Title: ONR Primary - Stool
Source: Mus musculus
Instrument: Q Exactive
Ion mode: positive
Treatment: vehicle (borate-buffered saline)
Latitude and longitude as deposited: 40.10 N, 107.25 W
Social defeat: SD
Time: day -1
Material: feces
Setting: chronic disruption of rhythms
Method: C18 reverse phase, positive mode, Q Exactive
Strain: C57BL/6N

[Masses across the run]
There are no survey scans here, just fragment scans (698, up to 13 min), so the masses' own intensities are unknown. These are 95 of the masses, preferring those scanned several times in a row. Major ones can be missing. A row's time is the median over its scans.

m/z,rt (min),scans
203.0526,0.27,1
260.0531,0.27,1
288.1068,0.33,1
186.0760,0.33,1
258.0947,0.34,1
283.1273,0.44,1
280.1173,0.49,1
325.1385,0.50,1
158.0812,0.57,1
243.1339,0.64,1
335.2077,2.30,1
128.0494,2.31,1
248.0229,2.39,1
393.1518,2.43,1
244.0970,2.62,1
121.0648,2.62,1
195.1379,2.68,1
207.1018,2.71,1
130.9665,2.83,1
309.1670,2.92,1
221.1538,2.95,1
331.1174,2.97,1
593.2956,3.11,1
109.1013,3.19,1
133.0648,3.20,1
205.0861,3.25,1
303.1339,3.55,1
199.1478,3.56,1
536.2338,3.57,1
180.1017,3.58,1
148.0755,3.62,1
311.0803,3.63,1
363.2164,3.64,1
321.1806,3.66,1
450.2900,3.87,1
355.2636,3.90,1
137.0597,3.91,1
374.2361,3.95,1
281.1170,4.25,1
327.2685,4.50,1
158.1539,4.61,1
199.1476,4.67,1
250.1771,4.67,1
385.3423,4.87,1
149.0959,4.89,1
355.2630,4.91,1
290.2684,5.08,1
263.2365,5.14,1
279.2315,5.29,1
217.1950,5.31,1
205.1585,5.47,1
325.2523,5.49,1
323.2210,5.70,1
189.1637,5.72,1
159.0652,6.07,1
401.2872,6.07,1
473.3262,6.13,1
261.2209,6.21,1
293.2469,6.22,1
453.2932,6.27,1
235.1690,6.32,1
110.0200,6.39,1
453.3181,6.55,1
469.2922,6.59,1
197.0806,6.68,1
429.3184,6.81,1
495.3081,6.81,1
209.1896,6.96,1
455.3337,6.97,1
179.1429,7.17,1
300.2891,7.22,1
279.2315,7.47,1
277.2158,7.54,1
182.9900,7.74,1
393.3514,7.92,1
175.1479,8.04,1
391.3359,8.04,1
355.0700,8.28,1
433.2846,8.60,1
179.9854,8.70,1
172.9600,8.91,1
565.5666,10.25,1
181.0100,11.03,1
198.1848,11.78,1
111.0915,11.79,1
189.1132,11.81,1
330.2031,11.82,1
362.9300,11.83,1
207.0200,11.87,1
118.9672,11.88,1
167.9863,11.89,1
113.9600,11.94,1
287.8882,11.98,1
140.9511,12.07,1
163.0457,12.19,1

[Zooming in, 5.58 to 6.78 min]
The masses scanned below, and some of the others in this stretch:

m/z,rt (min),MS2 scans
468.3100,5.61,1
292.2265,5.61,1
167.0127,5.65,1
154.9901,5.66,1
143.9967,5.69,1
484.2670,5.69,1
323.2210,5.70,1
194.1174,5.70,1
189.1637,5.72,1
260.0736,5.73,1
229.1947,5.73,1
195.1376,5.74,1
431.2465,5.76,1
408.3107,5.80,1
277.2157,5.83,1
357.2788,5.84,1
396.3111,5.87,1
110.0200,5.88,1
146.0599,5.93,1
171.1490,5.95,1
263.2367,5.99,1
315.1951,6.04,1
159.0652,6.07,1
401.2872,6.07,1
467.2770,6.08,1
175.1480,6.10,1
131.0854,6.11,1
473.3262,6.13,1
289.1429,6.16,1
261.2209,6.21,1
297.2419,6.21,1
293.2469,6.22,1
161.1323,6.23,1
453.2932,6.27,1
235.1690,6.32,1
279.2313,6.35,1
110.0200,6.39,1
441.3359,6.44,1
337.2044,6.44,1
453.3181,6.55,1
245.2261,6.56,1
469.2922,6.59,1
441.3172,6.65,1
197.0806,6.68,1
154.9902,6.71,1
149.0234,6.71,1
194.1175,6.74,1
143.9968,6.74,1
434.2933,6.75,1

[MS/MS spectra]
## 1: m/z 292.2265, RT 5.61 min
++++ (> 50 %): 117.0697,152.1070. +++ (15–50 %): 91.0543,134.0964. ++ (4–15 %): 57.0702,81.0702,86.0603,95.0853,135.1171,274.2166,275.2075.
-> [M+H]+ of C18H29NO2; best candidate, uncertain: N-(1-hydroxy-3-phenylpropan-2-yl)nonanamide, CCCCCCCCC(=O)NC(CO)Cc1ccccc1. Confidence 0.65.
Fragment ions:
274.2166 C18H28NO+
152.1070 C9H14NO+
135.1171 C10H15+
134.0964 C9H12N+
117.0697 C9H9+
95.0853 C7H11+
91.0543 C7H7+
86.0603 C4H8NO+
81.0702 C6H9+
57.0702 C4H9+
Ranked candidates for C18H29NO2 [M+H]+:
N-(1-hydroxy-3-phenylpropan-2-yl)nonanamide, CCCCCCCCC(=O)NC(CO)Cc1ccccc1, p=65%
other, p=35%

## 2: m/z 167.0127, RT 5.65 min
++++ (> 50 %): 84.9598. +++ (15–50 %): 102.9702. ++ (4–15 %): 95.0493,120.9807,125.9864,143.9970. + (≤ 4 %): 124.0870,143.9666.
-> Likely inorganic or metal-containing ion. Confidence 0.80.

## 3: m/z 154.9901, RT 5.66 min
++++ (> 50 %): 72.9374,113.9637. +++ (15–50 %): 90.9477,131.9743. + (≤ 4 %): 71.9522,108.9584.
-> Likely inorganic or metal-containing ion. Confidence 0.80.

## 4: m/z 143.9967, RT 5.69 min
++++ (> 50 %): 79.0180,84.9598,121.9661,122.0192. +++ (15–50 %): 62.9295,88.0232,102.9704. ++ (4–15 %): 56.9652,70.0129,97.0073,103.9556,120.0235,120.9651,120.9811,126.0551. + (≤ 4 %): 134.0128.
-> Likely inorganic or metal-containing ion. This scan alone may not settle the call. Confidence 0.78.

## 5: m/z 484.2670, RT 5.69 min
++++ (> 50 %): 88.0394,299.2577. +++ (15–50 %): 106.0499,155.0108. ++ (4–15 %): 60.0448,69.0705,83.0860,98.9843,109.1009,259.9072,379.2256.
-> A weak lead: LPS 15:0, C21H42NO9P, [M+H]+. Confidence 0.58.
Fragment ions:
379.2256 C18H36O6P+
299.2577 C18H35O3+
155.0108 C3H8O5P+
109.1009 C8H13+
106.0499 C3H8NO3+
98.9843 H4O4P+
88.0394 C3H6NO2+
83.0860 C6H11+
69.0705 C5H9+
60.0448 C2H6NO+

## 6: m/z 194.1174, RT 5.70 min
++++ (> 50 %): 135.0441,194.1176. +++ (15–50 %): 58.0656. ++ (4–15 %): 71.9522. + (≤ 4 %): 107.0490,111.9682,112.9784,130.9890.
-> Likely formula C11H16NO2 ([M]+, ion C11H16NO2+). This scan alone may not settle the call. Confidence 0.76.
Fragment ions:
194.1176 C11H16NO2+ (precursor)
135.0441 C8H7O2+
58.0656 C3H8N+
Ranked candidates for C11H16NO2 [M]+:
(4-carboxyphenyl)methyl-trimethylazanium, C[N+](C)(C)Cc1ccc(C(=O)O)cc1, p=43%
(3-carboxyphenyl)methyl-trimethylazanium, C[N+](C)(C)Cc1cccc(C(=O)O)c1, p=3%
other, p=54%

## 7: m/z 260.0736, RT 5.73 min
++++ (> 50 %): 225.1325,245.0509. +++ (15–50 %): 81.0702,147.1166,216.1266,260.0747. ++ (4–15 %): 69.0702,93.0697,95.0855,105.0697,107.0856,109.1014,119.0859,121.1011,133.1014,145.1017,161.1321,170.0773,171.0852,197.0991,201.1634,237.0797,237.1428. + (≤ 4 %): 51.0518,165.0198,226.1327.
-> The ion is C14H14NO2S+. This scan alone may not settle the call. Some main peaks are unassigned, so the spectrum may be mixed.

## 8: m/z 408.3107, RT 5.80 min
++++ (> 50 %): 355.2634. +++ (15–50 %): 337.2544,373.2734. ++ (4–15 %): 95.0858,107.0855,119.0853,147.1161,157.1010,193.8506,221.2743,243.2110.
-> Likely formula C24H38O4 ([M+NH4]+, ion C24H42NO4+). Confidence 0.93. Likely class: Steroids and steroid derivatives.
Fragment ions:
373.2734 C24H37O3+
355.2634 C24H35O2+
243.2110 C18H27+
157.1010 C12H13+
147.1161 C11H15+
119.0853 C9H11+
107.0855 C8H11+
95.0858 C7H11+
Ranked candidates for C24H38O4 [M+NH4]+:
12alpha-hydroxy-3-oxo-5beta-cholan-24-oate, CC(CCC(=O)O)C1CCC2C3CCC4CC(=O)CCC4(C)C3CC(O)C12C, p=28%
7alpha-hydroxy-3-oxo-5beta-cholan-24-oate, CC(CCC(=O)O)C1CCC2C3C(O)CC4CC(=O)CCC4(C)C3CCC12C, p=21%
CC(CCC(=O)O)C1CCC2C3CC(=O)C4CC(O)CCC4(C)C3CCC12C, p=3%
other, p=48%

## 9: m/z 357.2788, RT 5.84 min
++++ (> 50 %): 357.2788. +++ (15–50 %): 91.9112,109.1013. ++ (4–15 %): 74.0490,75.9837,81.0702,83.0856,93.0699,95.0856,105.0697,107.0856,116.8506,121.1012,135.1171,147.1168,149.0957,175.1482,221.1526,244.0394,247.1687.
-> The ion is C24H37O2+. Confidence 0.98.
Fragment ions:
357.2788 C24H37O2+ (precursor)
247.1687 C16H23O2+
175.1482 C13H19+
149.0957 C10H13O+
147.1168 C11H15+
135.1171 C10H15+
121.1012 C9H13+
109.1013 C8H13+
107.0856 C8H11+
105.0697 C8H9+
95.0856 C7H11+
93.0699 C7H9+
83.0856 C6H11+
81.0702 C6H9+
Ranked candidates for C24H36O2 [M+H]+:
5beta-Chola-7,9(11)-dien-24-oic Acid, CC(CCC(=O)O)C1CCC2C3=CCC4CCCCC4(C)C3=CCC21C, p=16%
other, p=84%

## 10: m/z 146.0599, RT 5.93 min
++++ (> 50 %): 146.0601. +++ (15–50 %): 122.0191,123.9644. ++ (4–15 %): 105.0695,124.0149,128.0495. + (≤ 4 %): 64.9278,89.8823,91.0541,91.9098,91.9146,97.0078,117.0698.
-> The ion is C9H8NO+.

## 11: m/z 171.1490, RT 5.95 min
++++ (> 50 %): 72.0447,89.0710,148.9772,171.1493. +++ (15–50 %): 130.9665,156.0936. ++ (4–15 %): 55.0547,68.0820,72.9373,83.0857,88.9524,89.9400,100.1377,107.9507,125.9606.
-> [M+H]+ of C9H18N2O; a weak lead is 3-Cyclohexyl-1,1-dimethylurea, CN(C)C(=O)NC1CCCCC1 or something close to it.

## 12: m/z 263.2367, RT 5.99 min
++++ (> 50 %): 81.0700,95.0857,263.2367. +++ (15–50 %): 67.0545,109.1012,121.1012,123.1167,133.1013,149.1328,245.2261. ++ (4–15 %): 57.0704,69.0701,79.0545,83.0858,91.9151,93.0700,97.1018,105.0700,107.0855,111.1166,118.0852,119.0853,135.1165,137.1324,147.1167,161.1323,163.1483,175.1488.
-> The ion is C18H31O+. Confidence 1.00.
Fragment ions:
263.2367 C18H31O+ (precursor)
245.2261 C18H29+
175.1488 C13H19+
163.1483 C12H19+
161.1323 C12H17+
149.1328 C11H17+
147.1167 C11H15+
137.1324 C10H17+
135.1165 C10H15+
133.1013 C10H13+
123.1167 C9H15+
121.1012 C9H13+
119.0853 C9H11+
111.1166 C8H15+
109.1012 C8H13+
107.0855 C8H11+
105.0700 C8H9+
97.1018 C7H13+
95.0857 C7H11+
93.0700 C7H9+
83.0858 C6H11+
81.0700 C6H9+
79.0545 C6H7+
69.0701 C5H9+
67.0545 C5H7+
57.0704 C4H9+

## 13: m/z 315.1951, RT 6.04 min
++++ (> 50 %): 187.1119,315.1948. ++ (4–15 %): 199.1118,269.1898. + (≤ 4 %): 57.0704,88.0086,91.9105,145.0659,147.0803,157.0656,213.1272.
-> 1,4a-dimethyl-9-oxo-7-propan-2-yl-3,4,10,10a-tetrahydro-2H-phenanthrene-1-carboxylic acid, C20H26O3, [M+H]+, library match (level 2). SMILES C(=O)(O)C1(C)CCCC2(C)c3ccc(C(C)C)cc3C(=O)CC12.
Fragment ions:
315.1948 C20H27O3+ (precursor)
269.1898 C19H25O+
213.1272 C15H17O+
199.1118 C14H15O+
187.1119 C13H15O+
147.0803 C10H11O+

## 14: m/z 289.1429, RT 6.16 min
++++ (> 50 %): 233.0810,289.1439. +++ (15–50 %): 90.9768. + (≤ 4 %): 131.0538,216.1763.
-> The ion is C17H21O4+. Confidence 0.93.
Fragment ions:
289.1439 C17H21O4+ (precursor)
233.0810 C13H13O4+
Ranked candidates for C17H20O4 [M+H]+:
CCCc1cc(=O)oc2cc(O)c3c(c12)OC(C)(C)CC3, p=11%
2,6-dimethoxy-5-methyl-3-(3-methylbut-2-enyl)chromen-4-one, COc1ccc2oc(OC)c(CC=C(C)C)c(=O)c2c1C, p=7%
CCc1cc(=O)oc2c3c(cc(OC)c12)OC(C)(C)CC3, p=6%
other, p=76%

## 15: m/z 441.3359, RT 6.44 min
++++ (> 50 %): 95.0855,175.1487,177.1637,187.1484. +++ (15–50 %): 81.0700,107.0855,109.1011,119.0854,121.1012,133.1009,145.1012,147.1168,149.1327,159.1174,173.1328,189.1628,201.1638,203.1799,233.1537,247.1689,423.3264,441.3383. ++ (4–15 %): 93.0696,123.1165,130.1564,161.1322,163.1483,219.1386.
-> Level 3: related to the [M+H]+ ion of Betulonic acid, C=C(C)C1CCC2(C(=O)O)CCC3(C)C(CCC4C5(C)CCC(=O)C(C)(C)C5CCC43C)C12, with -CH2 (-14.0157 Da). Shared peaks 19, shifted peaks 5. Likely C29H44O3, observed as [M+H]+. Treat the relationship as a lead only.
Fragment ions:
441.3383 C29H45O3+ (precursor)
423.3264 C29H43O2+
233.1537 C15H21O2+
219.1386 C14H19O2+
203.1799 C15H23+
201.1638 C15H21+
187.1484 C14H19+
177.1637 C13H21+
175.1487 C13H19+
173.1328 C13H17+
163.1483 C12H19+
161.1322 C12H17+
159.1174 C12H15+
149.1327 C11H17+
147.1168 C11H15+
145.1012 C11H13+
133.1009 C10H13+
123.1165 C9H15+
121.1012 C9H13+
119.0854 C9H11+
109.1011 C8H13+
107.0855 C8H11+
95.0855 C7H11+
93.0696 C7H9+
81.0700 C6H9+

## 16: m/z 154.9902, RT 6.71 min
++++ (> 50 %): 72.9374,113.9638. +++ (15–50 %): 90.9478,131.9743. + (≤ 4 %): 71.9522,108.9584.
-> Likely inorganic or metal-containing ion. Confidence 0.80.

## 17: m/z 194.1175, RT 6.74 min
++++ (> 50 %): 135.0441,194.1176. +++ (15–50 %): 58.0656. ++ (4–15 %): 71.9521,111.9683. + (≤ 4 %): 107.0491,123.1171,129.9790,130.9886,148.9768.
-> [M]+ of C11H16NO2; best candidate, uncertain: (4-carboxyphenyl)methyl-trimethylazanium, C[N+](C)(C)Cc1ccc(C(=O)O)cc1. Confidence 0.57.
Fragment ions:
194.1176 C11H16NO2+ (precursor)
135.0441 C8H7O2+
58.0656 C3H8N+
Ranked candidates for C11H16NO2 [M]+:
(4-carboxyphenyl)methyl-trimethylazanium, C[N+](C)(C)Cc1ccc(C(=O)O)cc1, p=57%
(3-carboxyphenyl)methyl-trimethylazanium, C[N+](C)(C)Cc1cccc(C(=O)O)c1, p=6%
other, p=37%

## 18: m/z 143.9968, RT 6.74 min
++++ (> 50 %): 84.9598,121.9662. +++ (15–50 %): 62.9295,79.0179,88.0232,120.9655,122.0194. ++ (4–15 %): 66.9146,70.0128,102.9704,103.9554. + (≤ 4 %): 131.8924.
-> Likely inorganic or metal-containing ion. This scan alone may not settle the call. Confidence 0.78.

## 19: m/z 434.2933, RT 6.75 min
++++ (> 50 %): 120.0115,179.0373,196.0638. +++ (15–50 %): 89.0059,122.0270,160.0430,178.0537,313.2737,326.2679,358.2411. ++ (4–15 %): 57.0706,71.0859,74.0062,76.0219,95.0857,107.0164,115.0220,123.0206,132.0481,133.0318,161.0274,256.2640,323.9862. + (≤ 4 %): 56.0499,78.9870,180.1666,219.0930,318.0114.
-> [M+H]+ of C22H43NO5S; a weak lead is CCCCCCCCCCCCCCCC(=O)NC(CSCC(O)CO)C(=O)O or something close to it. Confidence 0.50.
Fragment ions:
358.2411 C19H36NO3S+
326.2679 C19H36NO3+
313.2737 C19H37O3+
256.2640 C16H34NO+
196.0638 C6H14NO4S+
179.0373 C6H11O4S+
178.0537 C6H12NO3S+
161.0274 C6H9O3S+
160.0430 C6H10NO2S+
133.0318 C5H9O2S+
132.0481 C5H10NOS+
122.0270 C3H8NO2S+
120.0115 C3H6NO2S+
115.0220 C5H7OS+
107.0164 C3H7O2S+
95.0857 C7H11+
89.0059 C3H5OS+
76.0219 C2H6NS+
74.0062 C2H4NS+
71.0859 C5H11+
57.0706 C4H9+

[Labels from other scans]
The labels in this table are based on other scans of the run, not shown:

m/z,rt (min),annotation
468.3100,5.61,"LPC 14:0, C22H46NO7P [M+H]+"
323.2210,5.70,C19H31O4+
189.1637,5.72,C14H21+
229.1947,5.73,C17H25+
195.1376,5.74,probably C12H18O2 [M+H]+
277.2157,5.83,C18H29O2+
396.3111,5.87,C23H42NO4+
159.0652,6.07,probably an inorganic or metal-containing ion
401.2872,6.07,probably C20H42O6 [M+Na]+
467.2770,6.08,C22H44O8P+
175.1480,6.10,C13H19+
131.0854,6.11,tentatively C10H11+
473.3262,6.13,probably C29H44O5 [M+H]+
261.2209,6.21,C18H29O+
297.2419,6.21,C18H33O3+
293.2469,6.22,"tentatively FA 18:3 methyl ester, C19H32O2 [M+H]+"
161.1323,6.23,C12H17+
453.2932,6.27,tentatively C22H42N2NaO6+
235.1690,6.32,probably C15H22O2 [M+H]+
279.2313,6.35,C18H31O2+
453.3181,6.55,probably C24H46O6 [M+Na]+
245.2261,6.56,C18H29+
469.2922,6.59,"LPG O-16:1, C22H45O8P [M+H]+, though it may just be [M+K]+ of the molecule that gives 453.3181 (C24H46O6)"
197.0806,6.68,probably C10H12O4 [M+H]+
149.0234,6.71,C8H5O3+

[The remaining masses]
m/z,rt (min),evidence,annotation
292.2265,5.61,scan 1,"tentatively N-(1-hydroxy-3-phenylpropan-2-yl)nonanamide, C18H29NO2 [M+H]+"
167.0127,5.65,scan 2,probably an inorganic or metal-containing ion
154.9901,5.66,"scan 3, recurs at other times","probably an inorganic or metal-containing ion (perhaps background, or a peak's tail)"
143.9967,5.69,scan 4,probably an inorganic or metal-containing ion
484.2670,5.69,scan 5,"tentatively LPS 15:0, C21H42NO9P [M+H]+"
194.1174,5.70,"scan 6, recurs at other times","probably C11H16NO2 [M]+ (perhaps background, or a peak's tail)"
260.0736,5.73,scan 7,probably C14H14NO2S+ (the spectrum may be mixed)
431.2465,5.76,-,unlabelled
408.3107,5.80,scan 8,probably C24H38O4 [M+NH4]+
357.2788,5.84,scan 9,C24H37O2+
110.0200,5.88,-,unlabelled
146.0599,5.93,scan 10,probably C9H8NO+
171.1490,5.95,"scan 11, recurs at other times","tentatively 3-Cyclohexyl-1,1-dimethylurea or an isomer, C9H18N2O [M+H]+ (perhaps background, or a peak's tail)"
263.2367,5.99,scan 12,C18H31O+
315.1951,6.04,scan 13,"putatively 1,4a-dimethyl-9-oxo-7-propan-2-yl-3,4,10,10a-tetrahydro-2H-phenanthrene-1-carboxylic acid, C20H26O3 [M+H]+"
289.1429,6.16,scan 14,C17H21O4+
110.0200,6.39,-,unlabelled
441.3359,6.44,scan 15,probably C29H44O3 [M+H]+
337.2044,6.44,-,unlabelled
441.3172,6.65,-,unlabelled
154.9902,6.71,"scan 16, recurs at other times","probably an inorganic or metal-containing ion (perhaps background, or a peak's tail)"
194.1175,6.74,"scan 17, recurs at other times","tentatively (4-carboxyphenyl)methyl-trimethylazanium, C11H16NO2 [M]+, usually a lab contaminant (perhaps background, or a peak's tail)"
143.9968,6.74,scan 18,probably an inorganic or metal-containing ion
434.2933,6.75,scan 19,"tentatively CCCCCCCCCCCCCCCC(=O)NC(CSCC(O)CO)C(=O)O or an isomer, C22H43NO5S [M+H]+"